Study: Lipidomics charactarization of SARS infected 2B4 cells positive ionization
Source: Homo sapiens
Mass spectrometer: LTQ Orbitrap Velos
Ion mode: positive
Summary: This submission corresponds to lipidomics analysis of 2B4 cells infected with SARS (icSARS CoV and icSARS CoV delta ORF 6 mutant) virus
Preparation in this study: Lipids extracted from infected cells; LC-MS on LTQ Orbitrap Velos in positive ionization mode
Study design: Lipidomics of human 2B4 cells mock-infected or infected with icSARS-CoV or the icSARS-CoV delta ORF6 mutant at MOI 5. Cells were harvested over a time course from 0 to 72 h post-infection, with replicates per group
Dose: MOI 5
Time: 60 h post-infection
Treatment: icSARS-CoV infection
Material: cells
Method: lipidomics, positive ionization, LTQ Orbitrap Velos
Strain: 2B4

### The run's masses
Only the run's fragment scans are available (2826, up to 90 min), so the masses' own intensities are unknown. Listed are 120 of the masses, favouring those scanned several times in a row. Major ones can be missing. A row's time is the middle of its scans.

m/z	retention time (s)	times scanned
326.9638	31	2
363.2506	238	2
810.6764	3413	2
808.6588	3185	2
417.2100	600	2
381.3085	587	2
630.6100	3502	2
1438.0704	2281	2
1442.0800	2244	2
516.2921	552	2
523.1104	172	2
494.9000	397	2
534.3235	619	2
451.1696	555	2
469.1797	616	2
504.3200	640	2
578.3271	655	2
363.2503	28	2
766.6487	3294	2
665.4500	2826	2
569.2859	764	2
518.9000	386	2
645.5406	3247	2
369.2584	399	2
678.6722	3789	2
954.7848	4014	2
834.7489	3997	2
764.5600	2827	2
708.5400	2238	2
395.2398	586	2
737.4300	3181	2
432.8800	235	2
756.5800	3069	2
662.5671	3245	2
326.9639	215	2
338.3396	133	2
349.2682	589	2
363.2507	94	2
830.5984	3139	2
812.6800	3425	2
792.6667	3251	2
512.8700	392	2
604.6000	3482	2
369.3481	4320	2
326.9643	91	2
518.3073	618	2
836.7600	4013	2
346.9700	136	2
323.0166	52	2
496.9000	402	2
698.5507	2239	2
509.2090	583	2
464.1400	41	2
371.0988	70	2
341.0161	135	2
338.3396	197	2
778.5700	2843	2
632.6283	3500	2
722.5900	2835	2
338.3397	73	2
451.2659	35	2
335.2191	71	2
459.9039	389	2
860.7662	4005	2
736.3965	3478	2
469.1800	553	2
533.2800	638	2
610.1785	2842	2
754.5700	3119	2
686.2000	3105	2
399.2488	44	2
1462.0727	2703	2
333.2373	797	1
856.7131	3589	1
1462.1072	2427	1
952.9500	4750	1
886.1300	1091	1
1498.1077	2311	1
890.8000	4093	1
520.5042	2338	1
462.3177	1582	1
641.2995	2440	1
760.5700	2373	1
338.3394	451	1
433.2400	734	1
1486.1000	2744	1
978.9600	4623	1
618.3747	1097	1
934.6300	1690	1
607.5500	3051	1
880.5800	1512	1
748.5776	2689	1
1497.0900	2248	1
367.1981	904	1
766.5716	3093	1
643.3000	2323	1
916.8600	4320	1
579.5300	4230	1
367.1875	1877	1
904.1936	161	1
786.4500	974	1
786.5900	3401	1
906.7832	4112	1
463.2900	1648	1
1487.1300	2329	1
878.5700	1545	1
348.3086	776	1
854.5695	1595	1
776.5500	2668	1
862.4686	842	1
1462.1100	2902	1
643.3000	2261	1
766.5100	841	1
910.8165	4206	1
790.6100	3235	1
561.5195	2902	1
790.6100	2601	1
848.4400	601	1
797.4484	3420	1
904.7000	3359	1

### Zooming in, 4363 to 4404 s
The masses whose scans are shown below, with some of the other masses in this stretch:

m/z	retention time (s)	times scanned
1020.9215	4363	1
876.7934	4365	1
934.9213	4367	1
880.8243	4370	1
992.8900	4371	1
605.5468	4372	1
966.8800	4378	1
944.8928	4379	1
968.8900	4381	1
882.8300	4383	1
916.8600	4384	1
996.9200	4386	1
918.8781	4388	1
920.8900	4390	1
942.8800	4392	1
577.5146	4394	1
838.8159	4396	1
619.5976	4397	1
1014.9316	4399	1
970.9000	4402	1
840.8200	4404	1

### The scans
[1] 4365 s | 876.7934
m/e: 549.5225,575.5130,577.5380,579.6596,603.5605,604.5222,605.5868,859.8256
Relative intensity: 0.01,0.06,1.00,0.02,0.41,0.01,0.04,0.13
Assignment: Ion formula probably C55H106NO6+. Likely class: Glycerolipids. A better scan would help confirm this.
Annotated peaks: m/z 605.5868 C40H77O3+

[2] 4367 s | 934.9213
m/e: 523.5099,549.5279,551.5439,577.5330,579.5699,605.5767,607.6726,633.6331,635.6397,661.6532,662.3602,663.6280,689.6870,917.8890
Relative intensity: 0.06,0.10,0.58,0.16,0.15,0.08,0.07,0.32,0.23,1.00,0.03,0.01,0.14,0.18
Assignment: Ion formula probably C60H120NO5+. A better scan would help confirm this.
Annotated peaks: m/z 523.5099 C34H67O3+ | m/z 549.5279 C36H69O3+ | m/z 551.5439 C36H71O3+ | m/z 579.5699 C38H75O3+ | m/z 607.6726 C42H87O+ | m/z 661.6532 C44H85O3+ | m/z 917.8890 C60H117O5+ (NH3 lost)

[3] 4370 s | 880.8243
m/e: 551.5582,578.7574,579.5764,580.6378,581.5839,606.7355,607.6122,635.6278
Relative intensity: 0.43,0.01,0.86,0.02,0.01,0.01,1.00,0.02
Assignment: Ion formula probably C55H110NO6+. A better scan would help confirm this.

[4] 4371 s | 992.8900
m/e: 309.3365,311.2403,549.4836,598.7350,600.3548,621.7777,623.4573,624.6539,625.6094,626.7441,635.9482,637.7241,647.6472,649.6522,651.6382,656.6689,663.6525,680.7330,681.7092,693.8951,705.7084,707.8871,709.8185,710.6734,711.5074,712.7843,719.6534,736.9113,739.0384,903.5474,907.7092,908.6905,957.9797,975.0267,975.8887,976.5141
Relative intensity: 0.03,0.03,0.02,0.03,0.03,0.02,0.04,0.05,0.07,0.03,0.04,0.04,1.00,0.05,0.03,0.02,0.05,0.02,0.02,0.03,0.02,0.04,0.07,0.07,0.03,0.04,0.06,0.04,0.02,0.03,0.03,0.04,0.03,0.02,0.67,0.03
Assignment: Ion formula probably C65H118NO5+. A better scan would help confirm this.
Annotated peaks: m/z 625.6094 C40H81O4+ | m/z 647.6472 C47H83+ | m/z 710.6734 C48H88NO2+ | m/z 719.6534 C46H87O5+

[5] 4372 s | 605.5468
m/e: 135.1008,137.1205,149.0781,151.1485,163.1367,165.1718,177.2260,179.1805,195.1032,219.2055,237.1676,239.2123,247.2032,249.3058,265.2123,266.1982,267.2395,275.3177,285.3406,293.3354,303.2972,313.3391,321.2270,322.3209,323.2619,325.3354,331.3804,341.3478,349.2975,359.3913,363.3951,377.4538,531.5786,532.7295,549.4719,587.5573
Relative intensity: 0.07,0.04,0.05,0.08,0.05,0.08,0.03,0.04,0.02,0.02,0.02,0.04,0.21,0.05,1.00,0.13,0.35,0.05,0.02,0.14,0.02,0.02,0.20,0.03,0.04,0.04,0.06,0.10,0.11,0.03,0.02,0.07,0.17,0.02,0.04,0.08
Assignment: Ion formula probably C39H73O4+.
Annotated peaks: m/z 135.1008 C6H15O3+ | m/z 151.1485 C11H19+ | m/z 179.1805 C13H23+ | m/z 247.2032 C17H27O+ | m/z 265.2123 C17H29O2+

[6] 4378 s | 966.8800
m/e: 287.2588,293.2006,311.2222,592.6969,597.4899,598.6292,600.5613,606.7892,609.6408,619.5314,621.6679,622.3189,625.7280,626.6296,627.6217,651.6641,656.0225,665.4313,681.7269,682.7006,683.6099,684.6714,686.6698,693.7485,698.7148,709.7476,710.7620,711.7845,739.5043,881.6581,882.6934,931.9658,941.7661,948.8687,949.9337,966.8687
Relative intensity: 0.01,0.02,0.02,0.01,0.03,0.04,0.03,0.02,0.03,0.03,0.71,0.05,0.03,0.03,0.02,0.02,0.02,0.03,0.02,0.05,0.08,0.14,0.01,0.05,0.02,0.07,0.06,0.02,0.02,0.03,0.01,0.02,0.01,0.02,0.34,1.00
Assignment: Ion formula probably C61H117NNaO5+. Another ion of the same compound would help confirm this.

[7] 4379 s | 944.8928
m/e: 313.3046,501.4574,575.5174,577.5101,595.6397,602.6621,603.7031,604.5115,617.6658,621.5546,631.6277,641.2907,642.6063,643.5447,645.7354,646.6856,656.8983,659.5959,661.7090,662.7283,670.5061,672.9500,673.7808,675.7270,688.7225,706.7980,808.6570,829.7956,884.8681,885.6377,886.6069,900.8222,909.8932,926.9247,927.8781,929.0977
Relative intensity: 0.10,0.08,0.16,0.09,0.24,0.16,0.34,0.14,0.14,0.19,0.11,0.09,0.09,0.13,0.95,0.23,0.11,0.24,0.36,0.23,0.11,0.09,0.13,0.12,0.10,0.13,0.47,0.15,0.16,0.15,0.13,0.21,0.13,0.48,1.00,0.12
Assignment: Ion formula probably C61H118NO5+. A better scan would help confirm this.

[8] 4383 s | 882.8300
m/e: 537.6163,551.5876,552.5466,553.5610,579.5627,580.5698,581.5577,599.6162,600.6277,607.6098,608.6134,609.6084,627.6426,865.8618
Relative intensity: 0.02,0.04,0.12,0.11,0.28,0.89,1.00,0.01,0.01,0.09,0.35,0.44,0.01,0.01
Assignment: Ion formula probably C55H110NO6+. What was isolated is the M+2 isotope of that ion.

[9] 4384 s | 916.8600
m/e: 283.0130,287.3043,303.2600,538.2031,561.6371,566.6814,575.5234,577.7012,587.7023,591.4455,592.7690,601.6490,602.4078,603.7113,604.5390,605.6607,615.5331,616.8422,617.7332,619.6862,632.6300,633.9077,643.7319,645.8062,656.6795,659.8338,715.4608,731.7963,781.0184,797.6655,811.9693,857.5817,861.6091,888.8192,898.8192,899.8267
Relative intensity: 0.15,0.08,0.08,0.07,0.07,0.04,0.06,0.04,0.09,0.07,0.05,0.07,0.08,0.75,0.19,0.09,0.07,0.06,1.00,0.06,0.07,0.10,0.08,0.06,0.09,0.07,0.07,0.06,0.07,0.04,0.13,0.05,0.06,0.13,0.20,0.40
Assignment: Ion formula probably C59H114NO5+. A better scan would help confirm this.

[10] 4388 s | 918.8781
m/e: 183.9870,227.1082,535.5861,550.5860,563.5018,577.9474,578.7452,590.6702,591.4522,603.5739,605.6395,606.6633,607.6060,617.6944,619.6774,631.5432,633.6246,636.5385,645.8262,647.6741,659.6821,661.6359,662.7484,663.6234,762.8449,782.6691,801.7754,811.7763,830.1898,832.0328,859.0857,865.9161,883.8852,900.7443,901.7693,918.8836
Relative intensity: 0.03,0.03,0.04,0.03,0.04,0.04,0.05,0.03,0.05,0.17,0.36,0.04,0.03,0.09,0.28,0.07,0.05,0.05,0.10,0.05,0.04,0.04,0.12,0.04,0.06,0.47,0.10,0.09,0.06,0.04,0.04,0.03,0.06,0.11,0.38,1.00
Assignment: Ion formula probably C59H116NO5+. A better scan would help confirm this.

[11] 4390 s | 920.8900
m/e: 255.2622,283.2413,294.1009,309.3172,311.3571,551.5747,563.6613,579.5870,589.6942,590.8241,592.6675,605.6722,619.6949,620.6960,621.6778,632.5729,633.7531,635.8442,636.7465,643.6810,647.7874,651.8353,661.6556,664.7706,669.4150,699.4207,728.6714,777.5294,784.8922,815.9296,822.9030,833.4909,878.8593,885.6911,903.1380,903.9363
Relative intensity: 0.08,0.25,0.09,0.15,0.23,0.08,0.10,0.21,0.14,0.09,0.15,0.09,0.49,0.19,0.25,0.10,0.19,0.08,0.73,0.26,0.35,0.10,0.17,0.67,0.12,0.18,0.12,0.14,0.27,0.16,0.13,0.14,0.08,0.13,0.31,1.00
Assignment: Ion formula probably C59H116NO5+. What was isolated is the M+2 isotope of that ion.

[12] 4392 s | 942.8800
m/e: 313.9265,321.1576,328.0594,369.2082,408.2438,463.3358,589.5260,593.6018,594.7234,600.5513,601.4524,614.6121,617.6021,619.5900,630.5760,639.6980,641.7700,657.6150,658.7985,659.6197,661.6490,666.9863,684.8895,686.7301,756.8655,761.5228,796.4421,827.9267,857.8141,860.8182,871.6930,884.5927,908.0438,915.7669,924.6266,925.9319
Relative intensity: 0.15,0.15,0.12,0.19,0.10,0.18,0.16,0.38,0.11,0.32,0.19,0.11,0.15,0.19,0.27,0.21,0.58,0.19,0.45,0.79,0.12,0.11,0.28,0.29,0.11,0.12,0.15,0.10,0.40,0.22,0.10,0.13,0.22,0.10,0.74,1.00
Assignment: Ion formula probably C61H116NO5+. Another ion of the same compound would help confirm this.

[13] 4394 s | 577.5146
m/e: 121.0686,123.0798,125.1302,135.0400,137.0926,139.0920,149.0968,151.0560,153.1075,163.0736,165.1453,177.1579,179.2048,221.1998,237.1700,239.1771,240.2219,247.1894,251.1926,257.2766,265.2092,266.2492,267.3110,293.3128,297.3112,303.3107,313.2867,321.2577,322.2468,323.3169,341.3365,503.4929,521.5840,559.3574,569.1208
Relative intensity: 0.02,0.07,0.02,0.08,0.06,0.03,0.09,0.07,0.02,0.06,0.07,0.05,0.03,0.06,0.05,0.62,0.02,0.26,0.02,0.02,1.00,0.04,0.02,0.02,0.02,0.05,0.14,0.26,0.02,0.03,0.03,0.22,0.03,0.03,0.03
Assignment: Composition C37H69O4+; not identified further. A better scan would help confirm this.

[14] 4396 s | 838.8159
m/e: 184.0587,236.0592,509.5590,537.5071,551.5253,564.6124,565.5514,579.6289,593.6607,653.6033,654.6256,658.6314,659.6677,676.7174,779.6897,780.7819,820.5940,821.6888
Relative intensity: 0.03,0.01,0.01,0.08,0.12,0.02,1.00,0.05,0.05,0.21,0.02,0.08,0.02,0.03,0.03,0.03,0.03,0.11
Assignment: Ion C53H108NO5+, likely [M+NH4]+ of C53H104O5; structure open. A better scan would help confirm this.
Annotated peaks: m/z 565.5514 C37H73O3+ | m/z 593.6607 C41H85O+ | m/z 653.6033 C41H81O5+ | m/z 658.6314 C40H84NO5+

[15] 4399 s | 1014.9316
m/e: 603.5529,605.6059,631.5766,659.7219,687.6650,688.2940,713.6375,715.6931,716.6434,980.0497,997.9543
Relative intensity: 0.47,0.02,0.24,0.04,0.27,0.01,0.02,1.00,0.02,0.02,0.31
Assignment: Ion formula probably C65H124NO6+.
Annotated peaks: m/z 603.5529 C36H75O6+ | m/z 687.6650 C46H87O3+ | m/z 715.6931 C48H91O3+

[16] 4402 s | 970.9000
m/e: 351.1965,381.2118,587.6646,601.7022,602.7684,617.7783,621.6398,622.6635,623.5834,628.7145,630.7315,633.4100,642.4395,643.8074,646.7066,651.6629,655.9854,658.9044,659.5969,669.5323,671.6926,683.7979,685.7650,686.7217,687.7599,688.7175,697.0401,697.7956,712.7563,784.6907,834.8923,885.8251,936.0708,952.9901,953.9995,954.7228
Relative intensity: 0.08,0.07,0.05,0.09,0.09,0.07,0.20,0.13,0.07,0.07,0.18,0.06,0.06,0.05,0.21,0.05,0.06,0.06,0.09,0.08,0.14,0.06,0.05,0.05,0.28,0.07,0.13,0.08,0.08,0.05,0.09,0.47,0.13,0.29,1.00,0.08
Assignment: Ion formula probably C63H120NO5+. A better scan would help confirm this.

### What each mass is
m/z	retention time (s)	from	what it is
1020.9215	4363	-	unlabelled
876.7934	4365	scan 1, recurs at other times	tentatively C55H106NO6+ (perhaps background, or a peak's tail)
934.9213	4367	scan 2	tentatively C60H120NO5+
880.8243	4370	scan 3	tentatively C55H110NO6+
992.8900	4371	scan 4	tentatively C65H118NO5+
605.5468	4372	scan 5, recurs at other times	tentatively C39H73O4+ (perhaps background, or a peak's tail)
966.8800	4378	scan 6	tentatively C61H117NNaO5+
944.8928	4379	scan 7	tentatively C61H118NO5+
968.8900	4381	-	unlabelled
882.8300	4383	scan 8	perhaps an isotope peak of C55H110NO6+
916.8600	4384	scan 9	tentatively C59H114NO5+
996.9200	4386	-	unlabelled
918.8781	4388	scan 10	tentatively C59H116NO5+
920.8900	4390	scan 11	perhaps an isotope peak of C59H116NO5+
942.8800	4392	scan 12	tentatively C61H116NO5+
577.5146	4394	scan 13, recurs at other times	probably C37H69O4+ (perhaps background, or a peak's tail)
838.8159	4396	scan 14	probably C53H104O5 [M+NH4]+
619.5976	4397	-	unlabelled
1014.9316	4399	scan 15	tentatively C65H124NO6+
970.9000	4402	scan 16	tentatively C63H120NO5+
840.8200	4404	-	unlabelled